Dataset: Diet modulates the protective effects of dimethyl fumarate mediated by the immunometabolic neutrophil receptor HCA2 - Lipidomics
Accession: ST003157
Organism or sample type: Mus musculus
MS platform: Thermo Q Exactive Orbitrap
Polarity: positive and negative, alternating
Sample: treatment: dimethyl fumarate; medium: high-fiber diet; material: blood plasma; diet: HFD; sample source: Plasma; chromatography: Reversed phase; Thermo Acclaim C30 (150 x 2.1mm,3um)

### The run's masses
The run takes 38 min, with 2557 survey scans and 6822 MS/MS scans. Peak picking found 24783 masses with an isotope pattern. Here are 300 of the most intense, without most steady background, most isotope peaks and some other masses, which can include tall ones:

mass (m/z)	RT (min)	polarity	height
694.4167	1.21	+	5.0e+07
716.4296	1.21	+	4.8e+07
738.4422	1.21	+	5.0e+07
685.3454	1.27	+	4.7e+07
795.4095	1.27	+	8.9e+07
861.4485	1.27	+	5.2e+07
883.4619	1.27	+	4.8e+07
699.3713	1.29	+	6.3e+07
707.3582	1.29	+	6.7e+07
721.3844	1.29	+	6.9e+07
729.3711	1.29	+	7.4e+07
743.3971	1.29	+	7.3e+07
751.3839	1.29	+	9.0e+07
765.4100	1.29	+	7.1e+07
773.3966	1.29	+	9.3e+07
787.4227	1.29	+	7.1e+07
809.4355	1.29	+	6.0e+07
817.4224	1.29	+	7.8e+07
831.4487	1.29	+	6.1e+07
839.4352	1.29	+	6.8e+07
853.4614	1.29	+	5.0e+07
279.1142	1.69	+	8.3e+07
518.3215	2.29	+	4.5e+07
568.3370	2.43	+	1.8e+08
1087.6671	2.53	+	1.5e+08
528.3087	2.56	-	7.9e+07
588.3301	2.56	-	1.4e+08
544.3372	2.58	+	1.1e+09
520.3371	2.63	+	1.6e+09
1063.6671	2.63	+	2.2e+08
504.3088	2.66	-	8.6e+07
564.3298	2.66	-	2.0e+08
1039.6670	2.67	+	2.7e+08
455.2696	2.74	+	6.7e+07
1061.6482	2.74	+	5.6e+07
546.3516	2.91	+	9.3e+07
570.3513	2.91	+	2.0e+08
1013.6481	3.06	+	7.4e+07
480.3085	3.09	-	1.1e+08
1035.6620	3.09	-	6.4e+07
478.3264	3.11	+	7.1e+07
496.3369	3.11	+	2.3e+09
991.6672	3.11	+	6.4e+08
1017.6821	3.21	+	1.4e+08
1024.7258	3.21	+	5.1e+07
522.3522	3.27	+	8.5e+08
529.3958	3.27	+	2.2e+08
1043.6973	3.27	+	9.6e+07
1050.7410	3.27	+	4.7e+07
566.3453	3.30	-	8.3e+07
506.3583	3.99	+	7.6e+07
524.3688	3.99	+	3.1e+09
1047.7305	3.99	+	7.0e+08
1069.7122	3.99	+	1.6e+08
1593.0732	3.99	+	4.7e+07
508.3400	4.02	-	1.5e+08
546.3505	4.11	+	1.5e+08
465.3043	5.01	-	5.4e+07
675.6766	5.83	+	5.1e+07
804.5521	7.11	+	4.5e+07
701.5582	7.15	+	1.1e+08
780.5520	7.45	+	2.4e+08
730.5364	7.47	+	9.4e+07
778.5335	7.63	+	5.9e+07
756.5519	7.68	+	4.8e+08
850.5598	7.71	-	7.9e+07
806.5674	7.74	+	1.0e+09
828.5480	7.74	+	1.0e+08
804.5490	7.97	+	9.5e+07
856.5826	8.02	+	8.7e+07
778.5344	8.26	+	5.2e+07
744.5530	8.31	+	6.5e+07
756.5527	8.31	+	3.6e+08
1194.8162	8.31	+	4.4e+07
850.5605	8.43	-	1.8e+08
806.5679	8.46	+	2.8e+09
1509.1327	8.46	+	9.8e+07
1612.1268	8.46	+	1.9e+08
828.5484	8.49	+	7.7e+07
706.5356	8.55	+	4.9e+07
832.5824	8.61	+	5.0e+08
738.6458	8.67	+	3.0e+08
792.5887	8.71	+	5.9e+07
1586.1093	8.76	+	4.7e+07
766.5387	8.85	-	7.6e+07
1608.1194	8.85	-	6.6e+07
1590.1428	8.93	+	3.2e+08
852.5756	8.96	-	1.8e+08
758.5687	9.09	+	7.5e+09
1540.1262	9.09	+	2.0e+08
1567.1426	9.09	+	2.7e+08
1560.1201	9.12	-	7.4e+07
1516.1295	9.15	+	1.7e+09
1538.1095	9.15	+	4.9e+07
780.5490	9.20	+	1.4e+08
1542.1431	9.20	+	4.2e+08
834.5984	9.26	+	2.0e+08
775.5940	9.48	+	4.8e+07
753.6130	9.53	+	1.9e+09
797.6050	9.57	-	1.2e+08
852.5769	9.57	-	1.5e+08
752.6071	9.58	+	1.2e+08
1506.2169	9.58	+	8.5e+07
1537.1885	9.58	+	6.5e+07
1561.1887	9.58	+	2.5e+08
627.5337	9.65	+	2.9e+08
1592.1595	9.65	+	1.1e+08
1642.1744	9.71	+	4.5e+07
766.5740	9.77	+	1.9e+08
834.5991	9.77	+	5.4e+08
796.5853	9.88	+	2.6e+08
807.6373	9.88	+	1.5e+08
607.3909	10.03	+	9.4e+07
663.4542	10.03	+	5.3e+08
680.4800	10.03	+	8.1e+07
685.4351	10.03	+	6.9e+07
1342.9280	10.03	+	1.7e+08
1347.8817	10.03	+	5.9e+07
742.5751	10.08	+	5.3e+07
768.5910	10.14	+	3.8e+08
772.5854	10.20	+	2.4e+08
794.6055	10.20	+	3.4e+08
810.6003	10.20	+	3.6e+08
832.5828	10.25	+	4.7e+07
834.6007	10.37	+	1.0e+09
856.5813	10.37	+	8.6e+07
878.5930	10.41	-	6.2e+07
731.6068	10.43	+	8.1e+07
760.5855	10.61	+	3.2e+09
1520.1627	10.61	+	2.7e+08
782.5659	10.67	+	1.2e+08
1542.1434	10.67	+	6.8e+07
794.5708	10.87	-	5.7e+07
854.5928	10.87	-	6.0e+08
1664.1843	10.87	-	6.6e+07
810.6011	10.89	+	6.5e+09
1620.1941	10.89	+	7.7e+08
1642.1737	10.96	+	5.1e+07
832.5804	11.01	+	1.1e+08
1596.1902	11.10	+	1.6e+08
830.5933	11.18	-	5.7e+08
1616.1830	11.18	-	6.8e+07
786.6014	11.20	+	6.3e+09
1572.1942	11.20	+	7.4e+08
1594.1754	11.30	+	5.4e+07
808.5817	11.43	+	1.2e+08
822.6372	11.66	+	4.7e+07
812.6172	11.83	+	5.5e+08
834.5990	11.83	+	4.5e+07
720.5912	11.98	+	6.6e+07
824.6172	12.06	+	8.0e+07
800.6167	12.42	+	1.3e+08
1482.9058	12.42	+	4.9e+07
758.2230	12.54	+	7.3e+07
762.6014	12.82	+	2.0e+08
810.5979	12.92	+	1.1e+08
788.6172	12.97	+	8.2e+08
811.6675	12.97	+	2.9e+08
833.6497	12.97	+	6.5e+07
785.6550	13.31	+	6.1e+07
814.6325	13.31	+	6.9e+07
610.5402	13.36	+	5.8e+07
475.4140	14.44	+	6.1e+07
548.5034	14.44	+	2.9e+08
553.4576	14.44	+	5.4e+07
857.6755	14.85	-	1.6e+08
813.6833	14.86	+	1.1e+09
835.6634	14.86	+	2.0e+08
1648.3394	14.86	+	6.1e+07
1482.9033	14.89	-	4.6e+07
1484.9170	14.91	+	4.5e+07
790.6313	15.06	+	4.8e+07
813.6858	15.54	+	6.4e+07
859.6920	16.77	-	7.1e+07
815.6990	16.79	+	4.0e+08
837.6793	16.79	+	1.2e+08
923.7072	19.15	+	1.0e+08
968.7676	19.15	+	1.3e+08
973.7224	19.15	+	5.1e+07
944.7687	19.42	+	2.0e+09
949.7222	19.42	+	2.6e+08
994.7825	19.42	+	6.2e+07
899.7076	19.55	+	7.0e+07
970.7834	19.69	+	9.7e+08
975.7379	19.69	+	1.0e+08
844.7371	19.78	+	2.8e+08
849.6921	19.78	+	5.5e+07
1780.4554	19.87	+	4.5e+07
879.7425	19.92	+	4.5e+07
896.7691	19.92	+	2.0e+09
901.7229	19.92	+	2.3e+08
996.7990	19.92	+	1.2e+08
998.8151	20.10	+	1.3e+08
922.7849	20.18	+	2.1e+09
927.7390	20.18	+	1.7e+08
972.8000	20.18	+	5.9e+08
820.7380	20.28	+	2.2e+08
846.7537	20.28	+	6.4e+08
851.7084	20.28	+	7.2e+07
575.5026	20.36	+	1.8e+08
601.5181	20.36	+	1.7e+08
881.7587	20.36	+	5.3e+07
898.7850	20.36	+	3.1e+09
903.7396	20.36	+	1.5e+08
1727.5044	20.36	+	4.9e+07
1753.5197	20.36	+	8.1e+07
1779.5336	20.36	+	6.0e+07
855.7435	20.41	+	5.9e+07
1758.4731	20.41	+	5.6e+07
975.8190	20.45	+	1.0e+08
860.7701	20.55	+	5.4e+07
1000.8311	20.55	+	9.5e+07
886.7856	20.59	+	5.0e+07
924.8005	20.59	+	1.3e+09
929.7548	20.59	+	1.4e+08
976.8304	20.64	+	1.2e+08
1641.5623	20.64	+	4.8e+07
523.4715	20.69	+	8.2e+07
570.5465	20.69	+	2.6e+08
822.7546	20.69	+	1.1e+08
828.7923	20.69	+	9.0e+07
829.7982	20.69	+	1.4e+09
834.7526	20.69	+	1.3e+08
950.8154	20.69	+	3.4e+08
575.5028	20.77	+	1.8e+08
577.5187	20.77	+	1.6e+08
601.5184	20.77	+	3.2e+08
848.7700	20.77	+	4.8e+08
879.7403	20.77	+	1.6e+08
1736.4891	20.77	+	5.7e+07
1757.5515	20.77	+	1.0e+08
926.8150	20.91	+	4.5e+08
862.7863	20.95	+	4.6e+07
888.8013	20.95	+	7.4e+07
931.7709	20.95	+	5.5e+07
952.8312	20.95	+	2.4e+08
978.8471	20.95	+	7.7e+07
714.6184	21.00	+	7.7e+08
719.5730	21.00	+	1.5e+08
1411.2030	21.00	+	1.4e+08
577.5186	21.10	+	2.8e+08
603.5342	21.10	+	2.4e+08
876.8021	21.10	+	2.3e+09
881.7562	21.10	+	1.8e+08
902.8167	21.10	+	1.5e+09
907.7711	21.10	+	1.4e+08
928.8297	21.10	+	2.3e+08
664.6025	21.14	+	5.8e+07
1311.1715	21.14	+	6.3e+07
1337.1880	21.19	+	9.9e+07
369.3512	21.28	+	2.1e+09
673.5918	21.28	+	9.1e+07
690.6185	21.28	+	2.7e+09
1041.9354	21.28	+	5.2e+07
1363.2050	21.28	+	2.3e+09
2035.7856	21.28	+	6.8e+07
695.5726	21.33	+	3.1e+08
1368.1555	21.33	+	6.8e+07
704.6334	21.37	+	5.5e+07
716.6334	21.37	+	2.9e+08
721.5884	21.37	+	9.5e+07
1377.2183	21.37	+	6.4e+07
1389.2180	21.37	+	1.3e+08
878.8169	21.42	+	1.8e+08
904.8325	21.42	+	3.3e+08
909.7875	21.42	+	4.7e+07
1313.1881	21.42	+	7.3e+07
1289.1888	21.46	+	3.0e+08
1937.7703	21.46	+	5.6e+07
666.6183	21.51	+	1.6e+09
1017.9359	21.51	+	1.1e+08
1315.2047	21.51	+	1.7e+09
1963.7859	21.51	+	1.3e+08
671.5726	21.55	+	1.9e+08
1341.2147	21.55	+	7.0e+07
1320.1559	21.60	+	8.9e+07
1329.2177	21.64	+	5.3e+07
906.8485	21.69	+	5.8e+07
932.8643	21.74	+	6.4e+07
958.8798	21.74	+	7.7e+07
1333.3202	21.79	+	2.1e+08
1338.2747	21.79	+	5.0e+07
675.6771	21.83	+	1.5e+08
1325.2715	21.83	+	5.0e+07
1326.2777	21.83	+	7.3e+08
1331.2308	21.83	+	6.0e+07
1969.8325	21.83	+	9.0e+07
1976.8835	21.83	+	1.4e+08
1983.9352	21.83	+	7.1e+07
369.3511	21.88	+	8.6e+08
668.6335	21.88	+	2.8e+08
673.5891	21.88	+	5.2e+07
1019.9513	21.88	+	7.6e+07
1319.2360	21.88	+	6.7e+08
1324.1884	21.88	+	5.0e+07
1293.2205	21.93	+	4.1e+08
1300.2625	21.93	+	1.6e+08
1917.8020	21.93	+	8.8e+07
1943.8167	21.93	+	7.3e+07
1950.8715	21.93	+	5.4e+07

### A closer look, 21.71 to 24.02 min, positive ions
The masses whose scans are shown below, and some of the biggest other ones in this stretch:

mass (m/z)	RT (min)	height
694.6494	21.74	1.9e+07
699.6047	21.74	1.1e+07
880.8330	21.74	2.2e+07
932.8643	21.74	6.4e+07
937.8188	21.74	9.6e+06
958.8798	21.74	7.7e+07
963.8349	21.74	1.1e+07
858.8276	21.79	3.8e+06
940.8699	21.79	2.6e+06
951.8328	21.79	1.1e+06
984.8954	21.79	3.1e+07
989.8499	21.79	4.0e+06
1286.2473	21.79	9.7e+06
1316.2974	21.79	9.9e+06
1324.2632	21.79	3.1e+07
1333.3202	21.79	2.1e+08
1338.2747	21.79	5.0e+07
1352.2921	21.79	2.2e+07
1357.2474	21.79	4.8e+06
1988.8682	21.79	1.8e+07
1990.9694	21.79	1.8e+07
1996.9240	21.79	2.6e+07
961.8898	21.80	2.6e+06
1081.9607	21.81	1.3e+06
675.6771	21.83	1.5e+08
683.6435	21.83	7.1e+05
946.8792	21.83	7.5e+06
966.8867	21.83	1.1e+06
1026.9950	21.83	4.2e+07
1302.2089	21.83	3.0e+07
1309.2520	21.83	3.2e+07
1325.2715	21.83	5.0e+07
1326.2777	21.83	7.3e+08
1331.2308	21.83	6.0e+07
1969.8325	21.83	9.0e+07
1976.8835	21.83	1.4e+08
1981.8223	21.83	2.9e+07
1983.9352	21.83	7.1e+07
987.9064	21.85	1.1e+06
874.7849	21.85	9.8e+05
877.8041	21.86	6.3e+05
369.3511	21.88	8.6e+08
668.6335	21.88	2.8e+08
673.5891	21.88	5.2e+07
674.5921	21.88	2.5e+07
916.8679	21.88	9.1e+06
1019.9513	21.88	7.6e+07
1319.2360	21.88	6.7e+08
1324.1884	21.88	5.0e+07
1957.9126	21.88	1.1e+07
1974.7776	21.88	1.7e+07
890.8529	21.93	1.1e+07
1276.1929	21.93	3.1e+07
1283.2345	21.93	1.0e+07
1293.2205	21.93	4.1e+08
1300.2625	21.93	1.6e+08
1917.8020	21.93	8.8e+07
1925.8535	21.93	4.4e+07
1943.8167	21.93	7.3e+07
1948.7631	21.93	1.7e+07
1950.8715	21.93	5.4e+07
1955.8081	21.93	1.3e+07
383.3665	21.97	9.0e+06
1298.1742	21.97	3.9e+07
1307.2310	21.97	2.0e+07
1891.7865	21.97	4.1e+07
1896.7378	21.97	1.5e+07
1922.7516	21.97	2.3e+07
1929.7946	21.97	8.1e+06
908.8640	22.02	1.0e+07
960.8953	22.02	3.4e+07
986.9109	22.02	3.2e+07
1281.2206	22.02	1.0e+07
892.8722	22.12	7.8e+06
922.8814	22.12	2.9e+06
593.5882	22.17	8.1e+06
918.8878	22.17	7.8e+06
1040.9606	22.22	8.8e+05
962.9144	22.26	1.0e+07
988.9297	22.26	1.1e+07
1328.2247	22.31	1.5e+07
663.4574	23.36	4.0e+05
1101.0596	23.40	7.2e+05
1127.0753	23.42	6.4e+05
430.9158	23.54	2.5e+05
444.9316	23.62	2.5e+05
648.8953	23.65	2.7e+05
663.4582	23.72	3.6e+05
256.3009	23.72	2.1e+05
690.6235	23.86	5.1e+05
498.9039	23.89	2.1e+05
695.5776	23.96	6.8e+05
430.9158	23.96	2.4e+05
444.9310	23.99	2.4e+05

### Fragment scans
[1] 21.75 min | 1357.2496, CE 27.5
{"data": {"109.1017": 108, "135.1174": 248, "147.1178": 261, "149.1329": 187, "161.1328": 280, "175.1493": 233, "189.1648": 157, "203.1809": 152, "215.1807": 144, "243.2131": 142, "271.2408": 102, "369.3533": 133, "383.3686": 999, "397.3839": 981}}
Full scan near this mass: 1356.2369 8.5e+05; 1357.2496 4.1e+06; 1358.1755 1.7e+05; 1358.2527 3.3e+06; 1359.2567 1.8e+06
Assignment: Fragments with one fitting formula: 161.1328 C12H17+, 149.1329 C11H17+, 147.1178 C11H15+, 135.1174 C10H15+, 109.1017 C8H13+.

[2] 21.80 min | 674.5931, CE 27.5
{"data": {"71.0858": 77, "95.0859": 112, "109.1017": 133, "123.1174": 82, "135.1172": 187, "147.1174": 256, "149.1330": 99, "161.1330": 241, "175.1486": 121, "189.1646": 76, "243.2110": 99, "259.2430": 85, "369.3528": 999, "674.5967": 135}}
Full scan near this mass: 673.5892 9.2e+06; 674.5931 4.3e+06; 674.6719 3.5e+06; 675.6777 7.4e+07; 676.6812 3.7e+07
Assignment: Likely the lipid CE 18:1 (C45H78O2, [M+Na]+). The selected precursor is its M+1 isotope peak. Estimated probability 0.72.

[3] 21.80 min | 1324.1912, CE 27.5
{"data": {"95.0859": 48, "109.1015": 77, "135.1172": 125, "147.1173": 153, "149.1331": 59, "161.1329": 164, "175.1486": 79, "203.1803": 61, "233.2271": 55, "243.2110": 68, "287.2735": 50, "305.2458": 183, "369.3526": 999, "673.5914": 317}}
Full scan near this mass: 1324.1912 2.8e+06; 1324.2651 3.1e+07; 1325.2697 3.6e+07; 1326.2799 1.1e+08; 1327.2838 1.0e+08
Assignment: A weak lead: CE 18:1, C45H78O2, [2M+Na]+. Another ion of the same compound would help confirm this. Estimated probability 0.67. The spectrum may be mixed.
Peaks:
- 305.2458 = C18H34NaO2+
- 243.2110 = C18H27+
- 233.2271 = C17H29+
- 203.1803 = C15H23+
- 175.1486 = C13H19+
- 161.1329 = C12H17+
- 149.1331 = C11H17+
- 147.1173 = C11H15+
- 135.1172 = C10H15+
- 109.1015 = C8H13+
- 95.0859 = C7H11+

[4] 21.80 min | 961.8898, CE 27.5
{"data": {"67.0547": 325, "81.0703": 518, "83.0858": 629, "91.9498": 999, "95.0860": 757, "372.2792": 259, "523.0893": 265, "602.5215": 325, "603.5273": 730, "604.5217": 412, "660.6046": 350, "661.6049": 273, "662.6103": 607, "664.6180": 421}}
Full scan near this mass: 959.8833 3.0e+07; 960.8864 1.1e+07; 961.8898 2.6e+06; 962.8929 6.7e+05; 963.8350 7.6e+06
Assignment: Tentative composition C61H118NO6+. The selected precursor is its M+1 isotope peak. Estimated probability 0.87.

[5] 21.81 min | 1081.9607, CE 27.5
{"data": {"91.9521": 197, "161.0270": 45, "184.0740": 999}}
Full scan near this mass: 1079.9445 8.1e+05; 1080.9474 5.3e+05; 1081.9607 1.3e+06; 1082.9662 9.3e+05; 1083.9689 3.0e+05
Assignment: Tentative composition C65H130N2O7P+. A better scan would help confirm this. Estimated probability 0.69.
Peaks:
- 184.0740 = C5H15NO4P+

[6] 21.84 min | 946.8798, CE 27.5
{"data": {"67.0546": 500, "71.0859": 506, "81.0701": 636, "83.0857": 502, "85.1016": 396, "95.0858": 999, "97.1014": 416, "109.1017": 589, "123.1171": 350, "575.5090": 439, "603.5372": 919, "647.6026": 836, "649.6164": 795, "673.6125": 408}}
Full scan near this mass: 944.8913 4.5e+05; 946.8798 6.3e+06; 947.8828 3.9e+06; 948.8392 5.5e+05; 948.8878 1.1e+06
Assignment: [M+NH4]+ of TG 57:2, C60H112O6 (rule-based lipid annotation). Only the total of carbons and double bonds is known.
Peaks:
- 673.6125 = C44H81O4+
- 649.6164 = C42H81O4+
- 647.6026 = C42H79O4+
- 603.5372 = C39H71O4+
- 575.5090 = C37H67O4+
- 123.1171 = C9H15+
- 109.1017 = C8H13+
- 97.1014 = C7H13+
- 95.0858 = C7H11+
- 85.1016 = C6H13+
- 83.0857 = C6H11+
- 81.0701 = C6H9+
- 71.0859 = C5H11+
- 67.0546 = C5H7+

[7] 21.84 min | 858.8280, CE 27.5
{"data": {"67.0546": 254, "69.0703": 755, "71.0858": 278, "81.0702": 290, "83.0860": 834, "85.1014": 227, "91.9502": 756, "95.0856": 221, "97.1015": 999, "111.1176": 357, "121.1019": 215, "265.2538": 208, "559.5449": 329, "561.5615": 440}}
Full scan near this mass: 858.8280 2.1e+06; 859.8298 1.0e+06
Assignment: Tentative composition C56H108NO4+. Another ion of the same compound would help confirm this. Estimated probability 0.65.
Peaks:
- 561.5615 = C38H73O2+
- 559.5449 = C38H71O2+
- 265.2538 = C18H33O+
- 121.1019 = C9H13+
- 111.1176 = C8H15+
- 97.1015 = C7H13+
- 95.0856 = C7H11+
- 85.1014 = C6H13+
- 83.0860 = C6H11+
- 81.0702 = C6H9+
- 71.0858 = C5H11+
- 69.0703 = C5H9+
- 67.0546 = C5H7+

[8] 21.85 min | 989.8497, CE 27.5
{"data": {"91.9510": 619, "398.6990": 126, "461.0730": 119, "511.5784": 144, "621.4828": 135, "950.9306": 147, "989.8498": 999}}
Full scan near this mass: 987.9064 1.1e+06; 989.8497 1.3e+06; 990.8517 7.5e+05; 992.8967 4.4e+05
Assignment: Ion formula C63H114NaO6+; adduct and structure open. A better scan would help confirm this. Some main peaks are unassigned, so the spectrum may be mixed.

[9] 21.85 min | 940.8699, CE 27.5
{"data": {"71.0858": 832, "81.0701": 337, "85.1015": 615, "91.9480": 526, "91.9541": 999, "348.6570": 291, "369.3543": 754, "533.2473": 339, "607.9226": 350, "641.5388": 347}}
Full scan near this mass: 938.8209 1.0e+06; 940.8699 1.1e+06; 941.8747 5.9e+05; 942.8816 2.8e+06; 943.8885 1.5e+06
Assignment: Tentative composition C61H114NO5+. Another ion of the same compound would help confirm this. Estimated probability 0.62.
Peaks:
- 641.5388 = C41H71NO4+•
- 369.3543 = C27H45+
- 85.1015 = C6H13+
- 81.0701 = C6H9+
- 71.0858 = C5H11+

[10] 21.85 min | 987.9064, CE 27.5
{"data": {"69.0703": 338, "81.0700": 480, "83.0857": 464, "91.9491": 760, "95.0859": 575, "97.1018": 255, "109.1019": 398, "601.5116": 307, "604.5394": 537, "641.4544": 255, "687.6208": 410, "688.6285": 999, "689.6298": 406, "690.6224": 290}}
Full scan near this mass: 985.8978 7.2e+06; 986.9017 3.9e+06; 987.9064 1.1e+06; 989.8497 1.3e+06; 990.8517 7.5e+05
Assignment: Ion formula C62H119N2O6+; adduct and structure open. Another ion of the same compound would help confirm this. Estimated probability 0.96.
Peaks:
- 690.6224 = C44H82O5+•
- 688.6285 = C44H82NO4+
- 687.6208 = C44H81NO4+•
- 601.5116 = C38H67NO4+•
- 109.1019 = C8H13+
- 97.1018 = C7H13+
- 95.0859 = C7H11+
- 83.0857 = C6H11+
- 81.0700 = C6H9+
- 69.0703 = C5H9+

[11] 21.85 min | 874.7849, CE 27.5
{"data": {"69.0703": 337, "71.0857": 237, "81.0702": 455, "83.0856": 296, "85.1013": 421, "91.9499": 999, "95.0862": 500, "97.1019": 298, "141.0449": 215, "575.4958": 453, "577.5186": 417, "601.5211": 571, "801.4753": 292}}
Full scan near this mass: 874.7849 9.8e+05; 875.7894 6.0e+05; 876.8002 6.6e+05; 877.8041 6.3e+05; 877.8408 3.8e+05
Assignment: Ion formula C55H104NO6+; adduct and structure open. Estimated probability 1.00. Likely class: Glycerolipids.
Peaks:
- 601.5211 = C39H69O4+
- 577.5186 = C37H69O4+
- 575.4958 = C36H65NO4+•
- 97.1019 = C7H13+
- 95.0862 = C7H11+
- 85.1013 = C6H13+
- 83.0856 = C6H11+
- 81.0702 = C6H9+
- 71.0857 = C5H11+
- 69.0703 = C5H9+

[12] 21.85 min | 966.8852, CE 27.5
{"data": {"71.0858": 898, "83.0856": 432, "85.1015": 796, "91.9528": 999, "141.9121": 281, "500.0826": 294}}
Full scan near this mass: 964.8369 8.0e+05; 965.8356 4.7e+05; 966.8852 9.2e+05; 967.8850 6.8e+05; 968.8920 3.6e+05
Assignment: Tentative composition C63H116NO5+. Another ion of the same compound would help confirm this. Estimated probability 0.54.
Peaks:
- 85.1015 = C6H13+
- 83.0856 = C6H11+
- 71.0858 = C5H11+

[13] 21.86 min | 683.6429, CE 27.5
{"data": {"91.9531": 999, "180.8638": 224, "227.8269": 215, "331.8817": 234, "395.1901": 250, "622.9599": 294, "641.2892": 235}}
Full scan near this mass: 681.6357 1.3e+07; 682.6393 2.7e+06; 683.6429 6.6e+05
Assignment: Likely inorganic or metal-containing ion. Estimated probability 0.65.

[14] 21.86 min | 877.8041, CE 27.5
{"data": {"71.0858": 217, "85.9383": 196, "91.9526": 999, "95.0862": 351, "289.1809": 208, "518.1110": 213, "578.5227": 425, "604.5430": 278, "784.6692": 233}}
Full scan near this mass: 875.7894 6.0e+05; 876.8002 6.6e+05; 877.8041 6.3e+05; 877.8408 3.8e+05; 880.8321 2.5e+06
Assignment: Ion formula C55H106NO6+; adduct and structure open. The selected precursor is its M+1 isotope peak.

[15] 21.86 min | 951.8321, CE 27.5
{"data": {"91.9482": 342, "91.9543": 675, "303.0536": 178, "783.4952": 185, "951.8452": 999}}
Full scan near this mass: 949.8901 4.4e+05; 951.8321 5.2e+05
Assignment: Appears at about the same time as scan 6, and the two masses fit one molecule, C60H112O6, as [M+NH4]+ there and [M+Na]+ here. So this ion is probably C60H112NaO6+.

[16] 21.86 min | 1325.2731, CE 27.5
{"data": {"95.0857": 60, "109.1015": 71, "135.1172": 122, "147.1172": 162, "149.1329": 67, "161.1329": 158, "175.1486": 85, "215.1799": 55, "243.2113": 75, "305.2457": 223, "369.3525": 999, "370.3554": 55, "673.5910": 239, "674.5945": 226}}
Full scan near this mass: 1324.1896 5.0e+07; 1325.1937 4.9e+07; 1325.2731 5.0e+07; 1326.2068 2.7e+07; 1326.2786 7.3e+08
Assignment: Fragments with one fitting formula: 161.1329 C12H17+, 149.1329 C11H17+, 147.1172 C11H15+, 135.1172 C10H15+, 109.1015 C8H13+, 95.0857 C7H11+.

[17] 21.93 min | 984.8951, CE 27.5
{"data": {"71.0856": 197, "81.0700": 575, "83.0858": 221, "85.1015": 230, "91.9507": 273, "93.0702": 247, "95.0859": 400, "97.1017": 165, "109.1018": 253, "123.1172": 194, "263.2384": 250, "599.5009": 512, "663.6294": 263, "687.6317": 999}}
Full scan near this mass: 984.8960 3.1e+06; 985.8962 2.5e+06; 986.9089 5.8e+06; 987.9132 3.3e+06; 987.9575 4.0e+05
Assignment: Level 3: TG 60:4 | C63H114O6 | [M+NH4]+.
Peaks:
- 687.6317 = C45H83O4+
- 663.6294 = C43H83O4+
- 599.5009 = C39H67O4+
- 263.2384 = C18H31O+
- 123.1172 = C9H15+
- 109.1018 = C8H13+
- 97.1017 = C7H13+
- 95.0859 = C7H11+
- 93.0702 = C7H9+
- 85.1015 = C6H13+
- 83.0858 = C6H11+
- 81.0700 = C6H9+
- 71.0856 = C5H11+

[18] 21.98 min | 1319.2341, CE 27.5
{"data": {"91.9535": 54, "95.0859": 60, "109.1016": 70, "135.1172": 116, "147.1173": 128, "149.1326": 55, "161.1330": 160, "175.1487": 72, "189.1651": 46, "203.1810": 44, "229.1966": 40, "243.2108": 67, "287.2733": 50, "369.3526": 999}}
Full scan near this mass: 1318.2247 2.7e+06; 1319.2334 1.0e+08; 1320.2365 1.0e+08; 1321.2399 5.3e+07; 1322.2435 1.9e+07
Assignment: Elutes with scan 3, and the two masses fit one molecule, C45H78O2, as [2M+Na]+ there and [2M+NH4]+ here. Likely the lipid CE 18:1 (C45H78O2, [2M+NH4]+). Another ion of the same compound would help confirm this. Estimated probability 0.75.
Peaks:
- 369.3526 = C27H45+
- 287.2733 = C21H35+
- 243.2108 = C18H27+
- 229.1966 = C17H25+
- 203.1810 = C15H23+
- 189.1651 = C14H21+
- 175.1487 = C13H19+
- 161.1330 = C12H17+
- 149.1326 = C11H17+
- 147.1173 = C11H15+
- 135.1172 = C10H15+
- 109.1016 = C8H13+
- 95.0859 = C7H11+

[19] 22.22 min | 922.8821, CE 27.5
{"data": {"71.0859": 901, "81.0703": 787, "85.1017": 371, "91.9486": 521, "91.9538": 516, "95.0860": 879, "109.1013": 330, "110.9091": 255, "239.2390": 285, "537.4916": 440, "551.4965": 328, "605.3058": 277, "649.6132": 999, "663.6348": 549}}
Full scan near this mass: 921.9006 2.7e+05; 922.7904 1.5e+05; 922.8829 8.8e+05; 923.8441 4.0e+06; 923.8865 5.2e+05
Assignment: Ion formula C58H116NO6+; adduct and structure open. Estimated probability 0.96.
Peaks:
- 663.6348 = C43H83O4+
- 649.6132 = C42H81O4+
- 537.4916 = C34H65O4+
- 239.2390 = C16H31O+
- 109.1013 = C8H13+
- 95.0860 = C7H11+
- 85.1017 = C6H13+
- 81.0703 = C6H9+
- 71.0859 = C5H11+

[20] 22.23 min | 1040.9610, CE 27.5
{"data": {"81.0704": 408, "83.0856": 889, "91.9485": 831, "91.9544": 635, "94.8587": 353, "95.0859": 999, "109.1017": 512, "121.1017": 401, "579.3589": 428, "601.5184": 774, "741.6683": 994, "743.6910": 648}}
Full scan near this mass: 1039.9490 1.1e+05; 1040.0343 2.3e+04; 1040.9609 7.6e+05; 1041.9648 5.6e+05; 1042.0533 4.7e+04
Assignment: Ion formula C67H126NO6+; adduct and structure open. Estimated probability 0.94. Likely class: Glycerolipids.
Peaks:
- 743.6910 = C49H91O4+
- 741.6683 = C48H87NO4+•
- 601.5184 = C39H69O4+
- 121.1017 = C9H13+
- 109.1017 = C8H13+
- 95.0859 = C7H11+
- 83.0856 = C6H11+
- 81.0704 = C6H9+

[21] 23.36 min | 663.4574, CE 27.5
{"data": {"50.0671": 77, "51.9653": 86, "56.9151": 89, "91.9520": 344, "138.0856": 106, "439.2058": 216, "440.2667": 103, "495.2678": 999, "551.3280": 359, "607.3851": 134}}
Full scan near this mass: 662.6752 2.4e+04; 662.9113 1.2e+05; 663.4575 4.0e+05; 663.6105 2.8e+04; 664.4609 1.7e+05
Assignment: Tentatively Tris(2,4-di-tert-butylphenyl)phosphate, CC(C)(C)c1ccc(OP(=O)(Oc2ccc(C(C)(C)C)cc2C(C)(C)C)Oc2ccc(C(C)(C)C)cc2C(C)(C)C)c(C(C)(C)C)c1 (C42H63O4P, [M+H]+). A better scan would help confirm this. Estimated probability 0.64.
Chance of each structure for C42H63O4P [M+H]+:
- Tris(2,4-di-tert-butylphenyl)phosphate, CC(C)(C)c1ccc(OP(=O)(Oc2ccc(C(C)(C)C)cc2C(C)(C)C)Oc2ccc(C(C)(C)C)cc2C(C)(C)C)c(C(C)(C)C)c1 0.64
- tris(3,5-ditert-butylphenyl) phosphate, CC(C)(C)c1cc(OP(=O)(Oc2cc(C(C)(C)C)cc(C(C)(C)C)c2)Oc2cc(C(C)(C)C)cc(C(C)(C)C)c2)cc(C(C)(C)C)c1 0.06
- none of these 0.30
Peaks:
- 551.3280 = C34H48O4P+ (C8H16 lost)
- 495.2678 = C30H40O4P+ (C12H24 lost)
- 439.2058 = C26H32O4P+

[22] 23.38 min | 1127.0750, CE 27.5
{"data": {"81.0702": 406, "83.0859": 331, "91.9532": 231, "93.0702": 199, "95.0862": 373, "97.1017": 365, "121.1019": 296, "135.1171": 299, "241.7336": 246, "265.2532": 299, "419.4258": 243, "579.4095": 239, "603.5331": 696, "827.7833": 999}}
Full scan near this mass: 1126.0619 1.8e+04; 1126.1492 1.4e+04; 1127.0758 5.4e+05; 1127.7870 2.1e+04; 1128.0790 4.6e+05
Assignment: C73H140NO6+; most likely C73H136O6 as [M+NH4]+. No structure assigned. Estimated probability 0.93. Likely class: Glycerolipids.
Peaks:
- 827.7833 = C55H103O4+
- 419.4258 = C29H55O+
- 265.2532 = C18H33O+
- 135.1171 = C10H15+
- 121.1019 = C9H13+
- 97.1017 = C7H13+
- 95.0862 = C7H11+
- 93.0702 = C7H9+
- 83.0859 = C6H11+
- 81.0702 = C6H9+

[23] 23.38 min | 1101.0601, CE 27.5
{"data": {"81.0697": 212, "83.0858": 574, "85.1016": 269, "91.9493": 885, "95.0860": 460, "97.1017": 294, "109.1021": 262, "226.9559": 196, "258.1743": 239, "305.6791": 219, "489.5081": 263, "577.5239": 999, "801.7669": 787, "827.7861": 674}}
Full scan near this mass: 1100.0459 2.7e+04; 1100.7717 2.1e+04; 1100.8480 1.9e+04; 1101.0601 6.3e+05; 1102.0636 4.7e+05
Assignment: Ion formula C71H138NO6+; adduct and structure open. Estimated probability 1.00. Likely class: Glycerolipids.
Peaks:
- 827.7861 = C55H103O4+
- 801.7669 = C53H101O4+
- 489.5081 = C34H65O+
- 109.1021 = C8H13+
- 97.1017 = C7H13+
- 95.0860 = C7H11+
- 85.1016 = C6H13+
- 83.0858 = C6H11+
- 81.0697 = C6H9+

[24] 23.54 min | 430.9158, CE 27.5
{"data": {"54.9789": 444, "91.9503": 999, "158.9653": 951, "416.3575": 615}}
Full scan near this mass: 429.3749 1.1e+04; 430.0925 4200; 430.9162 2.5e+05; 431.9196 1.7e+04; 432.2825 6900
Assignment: Likely salt cluster ion. Estimated probability 0.65.

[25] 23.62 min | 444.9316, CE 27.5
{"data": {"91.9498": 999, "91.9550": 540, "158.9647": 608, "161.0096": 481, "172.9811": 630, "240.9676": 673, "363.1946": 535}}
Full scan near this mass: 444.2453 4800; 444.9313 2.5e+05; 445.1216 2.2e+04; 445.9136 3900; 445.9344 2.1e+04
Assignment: Likely inorganic or metal-containing ion. Estimated probability 0.80.

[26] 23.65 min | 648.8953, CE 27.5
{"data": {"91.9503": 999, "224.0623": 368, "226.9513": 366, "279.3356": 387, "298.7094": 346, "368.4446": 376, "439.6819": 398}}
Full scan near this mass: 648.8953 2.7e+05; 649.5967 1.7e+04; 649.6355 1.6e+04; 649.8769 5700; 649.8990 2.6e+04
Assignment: Likely inorganic or metal-containing ion. Estimated probability 0.65.

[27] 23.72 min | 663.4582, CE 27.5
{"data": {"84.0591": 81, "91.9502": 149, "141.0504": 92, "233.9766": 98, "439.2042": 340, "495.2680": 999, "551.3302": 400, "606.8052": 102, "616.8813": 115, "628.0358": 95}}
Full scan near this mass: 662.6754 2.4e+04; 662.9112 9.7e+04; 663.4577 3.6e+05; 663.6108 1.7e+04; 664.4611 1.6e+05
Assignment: Tentatively Tris(2,4-di-tert-butylphenyl)phosphate, CC(C)(C)c1ccc(OP(=O)(Oc2ccc(C(C)(C)C)cc2C(C)(C)C)Oc2ccc(C(C)(C)C)cc2C(C)(C)C)c(C(C)(C)C)c1 (C42H63O4P, [M+H]+). A better scan would help confirm this. Estimated probability 0.64.
Chance of each structure for C42H63O4P [M+H]+:
- Tris(2,4-di-tert-butylphenyl)phosphate, CC(C)(C)c1ccc(OP(=O)(Oc2ccc(C(C)(C)C)cc2C(C)(C)C)Oc2ccc(C(C)(C)C)cc2C(C)(C)C)c(C(C)(C)C)c1 0.64
- tris(3,5-ditert-butylphenyl) phosphate, CC(C)(C)c1cc(OP(=O)(Oc2cc(C(C)(C)C)cc(C(C)(C)C)c2)Oc2cc(C(C)(C)C)cc(C(C)(C)C)c2)cc(C(C)(C)C)c1 0.06
- none of these 0.30
Peaks:
- 551.3302 = C34H48O4P+ (C8H16 lost)
- 495.2680 = C30H40O4P+ (C12H24 lost)
- 439.2042 = C26H32O4P+

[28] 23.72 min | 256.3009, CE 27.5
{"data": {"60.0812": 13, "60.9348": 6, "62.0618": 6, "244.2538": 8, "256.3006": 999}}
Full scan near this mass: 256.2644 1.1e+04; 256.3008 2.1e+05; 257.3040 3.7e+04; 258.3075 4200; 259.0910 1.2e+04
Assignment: Tentative composition C17H38N+.

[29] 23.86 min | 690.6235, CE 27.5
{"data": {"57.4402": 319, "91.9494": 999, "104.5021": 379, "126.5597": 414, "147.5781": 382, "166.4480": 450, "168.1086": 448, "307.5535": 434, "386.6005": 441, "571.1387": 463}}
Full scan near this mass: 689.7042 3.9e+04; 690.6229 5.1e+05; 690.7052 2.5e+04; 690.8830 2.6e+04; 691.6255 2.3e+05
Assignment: Ion formula C47H80NO2+; adduct and structure open. A better scan would help confirm this. Some main peaks are unassigned, so the spectrum may be mixed.

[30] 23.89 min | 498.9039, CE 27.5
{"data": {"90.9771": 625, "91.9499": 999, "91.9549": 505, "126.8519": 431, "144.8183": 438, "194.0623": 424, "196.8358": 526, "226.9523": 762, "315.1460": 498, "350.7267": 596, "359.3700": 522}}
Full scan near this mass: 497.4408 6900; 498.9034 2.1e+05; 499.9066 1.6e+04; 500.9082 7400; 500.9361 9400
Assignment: Likely salt cluster ion. Estimated probability 0.65.

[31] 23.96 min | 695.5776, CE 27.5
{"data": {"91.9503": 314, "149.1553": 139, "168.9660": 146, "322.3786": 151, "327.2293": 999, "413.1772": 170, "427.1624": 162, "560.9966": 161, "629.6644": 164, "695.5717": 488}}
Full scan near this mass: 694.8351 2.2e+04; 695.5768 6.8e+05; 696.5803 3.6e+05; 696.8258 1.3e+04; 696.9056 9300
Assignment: Tentative composition C47H76NaO2+. Another ion of the same compound would help confirm this.

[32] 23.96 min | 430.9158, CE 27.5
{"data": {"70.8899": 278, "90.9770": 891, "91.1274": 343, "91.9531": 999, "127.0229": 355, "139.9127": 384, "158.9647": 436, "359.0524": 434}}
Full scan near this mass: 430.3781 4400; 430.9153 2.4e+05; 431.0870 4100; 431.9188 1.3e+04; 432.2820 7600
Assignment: Likely salt cluster ion. Estimated probability 0.65.

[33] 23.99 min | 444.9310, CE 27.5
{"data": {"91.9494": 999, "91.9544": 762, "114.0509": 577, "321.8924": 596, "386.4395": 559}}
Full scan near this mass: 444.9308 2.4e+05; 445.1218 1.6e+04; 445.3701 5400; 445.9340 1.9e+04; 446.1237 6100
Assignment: Likely inorganic or metal-containing ion. Estimated probability 0.65.

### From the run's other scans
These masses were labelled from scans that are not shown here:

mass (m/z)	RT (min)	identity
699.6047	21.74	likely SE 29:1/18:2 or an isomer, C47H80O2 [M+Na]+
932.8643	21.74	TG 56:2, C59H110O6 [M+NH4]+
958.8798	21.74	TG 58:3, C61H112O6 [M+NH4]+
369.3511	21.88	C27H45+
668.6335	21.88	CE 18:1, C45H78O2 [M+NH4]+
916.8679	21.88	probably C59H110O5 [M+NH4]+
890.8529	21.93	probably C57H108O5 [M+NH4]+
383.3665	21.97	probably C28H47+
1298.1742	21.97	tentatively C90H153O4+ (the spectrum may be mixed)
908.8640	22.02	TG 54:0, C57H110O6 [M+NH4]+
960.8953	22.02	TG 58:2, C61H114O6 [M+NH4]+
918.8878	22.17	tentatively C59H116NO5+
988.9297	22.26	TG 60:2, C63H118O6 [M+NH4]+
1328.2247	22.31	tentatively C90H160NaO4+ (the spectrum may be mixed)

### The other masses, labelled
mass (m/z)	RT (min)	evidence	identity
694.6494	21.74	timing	probably [M+NH4]+ of the molecule that gives 699.6047 (likely SE 29:1/18:2 or an isomer)
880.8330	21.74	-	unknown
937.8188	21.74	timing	probably [M+Na]+ of the molecule that gives 932.8643 (TG 56:2)
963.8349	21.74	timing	probably [M+Na]+ of the molecule that gives 958.8798 (TG 58:3)
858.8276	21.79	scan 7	tentatively C56H108NO4+
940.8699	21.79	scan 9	tentatively C61H114NO5+
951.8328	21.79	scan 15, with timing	probably [M+Na]+ of the molecule that gives 946.8792 (TG 57:2)
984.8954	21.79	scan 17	TG 60:4, C63H114O6 [M+NH4]+
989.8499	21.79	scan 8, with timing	probably [M+Na]+ of the molecule that gives 984.8954 (TG 60:4)
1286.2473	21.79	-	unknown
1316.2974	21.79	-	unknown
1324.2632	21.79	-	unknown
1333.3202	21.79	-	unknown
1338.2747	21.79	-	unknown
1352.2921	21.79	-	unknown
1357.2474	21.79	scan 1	unknown
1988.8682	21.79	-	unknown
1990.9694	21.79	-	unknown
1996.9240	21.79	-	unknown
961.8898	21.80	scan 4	perhaps an isotope peak of C61H118NO6+
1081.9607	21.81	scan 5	tentatively C65H130N2O7P+
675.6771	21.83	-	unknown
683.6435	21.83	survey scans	probably an isotope peak of 680.6329
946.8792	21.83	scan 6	TG 57:2, C60H112O6 [M+NH4]+
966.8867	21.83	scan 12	tentatively C63H116NO5+
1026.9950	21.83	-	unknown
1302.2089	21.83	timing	probably [2M+H]+ of the molecule that gives 668.6335 (CE 18:1)
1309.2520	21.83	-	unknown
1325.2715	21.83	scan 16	unknown
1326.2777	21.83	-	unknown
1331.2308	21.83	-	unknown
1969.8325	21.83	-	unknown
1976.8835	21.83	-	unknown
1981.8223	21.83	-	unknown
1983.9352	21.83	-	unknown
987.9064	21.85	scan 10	probably C62H119N2O6+
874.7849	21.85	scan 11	C55H104NO6+
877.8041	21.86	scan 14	perhaps an isotope peak of C55H106NO6+
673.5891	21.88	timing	probably [M+Na]+ of the molecule that gives 668.6335 (CE 18:1)
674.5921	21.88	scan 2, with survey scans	probably an isotope peak of 673.5891
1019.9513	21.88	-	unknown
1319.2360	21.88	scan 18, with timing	probably [2M+NH4]+ of the molecule that gives 668.6335 (CE 18:1)
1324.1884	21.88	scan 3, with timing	probably [2M+Na]+ of the molecule that gives 668.6335 (CE 18:1)
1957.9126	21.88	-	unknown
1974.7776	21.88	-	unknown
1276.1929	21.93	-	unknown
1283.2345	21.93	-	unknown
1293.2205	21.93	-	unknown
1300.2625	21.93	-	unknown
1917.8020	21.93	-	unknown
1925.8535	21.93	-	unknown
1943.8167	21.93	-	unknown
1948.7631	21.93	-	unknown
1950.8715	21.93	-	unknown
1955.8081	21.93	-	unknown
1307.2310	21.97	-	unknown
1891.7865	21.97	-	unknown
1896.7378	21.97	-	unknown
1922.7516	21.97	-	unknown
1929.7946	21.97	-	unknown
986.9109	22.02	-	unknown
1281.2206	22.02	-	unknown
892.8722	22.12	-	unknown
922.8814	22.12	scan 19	C58H116NO6+
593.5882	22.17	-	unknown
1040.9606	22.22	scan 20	C67H126NO6+
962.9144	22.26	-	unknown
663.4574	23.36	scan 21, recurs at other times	tentatively Tris(2,4-di-tert-butylphenyl)phosphate, C42H63O4P [M+H]+, usually a lab contaminant (perhaps background, or a peak's tail)
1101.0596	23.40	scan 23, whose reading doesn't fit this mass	unknown
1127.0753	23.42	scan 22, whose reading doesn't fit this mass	unknown
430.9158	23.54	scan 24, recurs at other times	probably a salt cluster ion (perhaps background, or a peak's tail)
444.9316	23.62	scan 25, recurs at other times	probably an inorganic or metal-containing ion (perhaps background, or a peak's tail)
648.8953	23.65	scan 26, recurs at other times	probably an inorganic or metal-containing ion (perhaps background, or a peak's tail)
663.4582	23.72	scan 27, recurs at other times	tentatively Tris(2,4-di-tert-butylphenyl)phosphate, C42H63O4P [M+H]+, usually a lab contaminant (perhaps background, or a peak's tail)
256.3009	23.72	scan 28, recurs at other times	tentatively C17H38N+ (perhaps background, or a peak's tail)
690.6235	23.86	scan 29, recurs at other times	probably C47H80NO2+ (the spectrum may be mixed) (perhaps background, or a peak's tail)
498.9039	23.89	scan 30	probably a salt cluster ion
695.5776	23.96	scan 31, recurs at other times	tentatively C47H76NaO2+ (perhaps background, or a peak's tail)
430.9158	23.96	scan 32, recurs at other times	probably a salt cluster ion (perhaps background, or a peak's tail)
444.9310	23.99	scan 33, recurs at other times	probably an inorganic or metal-containing ion (perhaps background, or a peak's tail)

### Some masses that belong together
- At 21.74 min, 2 masses probably come from one molecule, TG 58:3 (C61H112O6): 958.8798 [M+NH4]+ and 963.8349 [M+Na]+.
- At 21.74 min, 2 masses probably come from one molecule, TG 56:2 (C59H110O6): 932.8643 [M+NH4]+ and 937.8188 [M+Na]+.
- At 21.74 min, 2 masses probably come from one molecule, likely SE 29:1/18:2 or an isomer (C47H80O2): 699.6047 [M+Na]+ and 694.6494 [M+NH4]+.
- At 21.79 min, 2 masses probably come from one molecule, TG 60:4 (C63H114O6): 984.8954 [M+NH4]+ and 989.8499 [M+Na]+.
- At 21.83 min, 2 masses probably come from one molecule, TG 57:2 (C60H112O6): 946.8792 [M+NH4]+ and 951.8328 [M+Na]+.
- At 21.88 min, 5 masses probably come from one molecule, CE 18:1 (C45H78O2): 668.6335 [M+NH4]+, 673.5891 [M+Na]+, 1302.2089 [2M+H]+, 1324.1884 [2M+Na]+ and 1319.2360 [2M+NH4]+.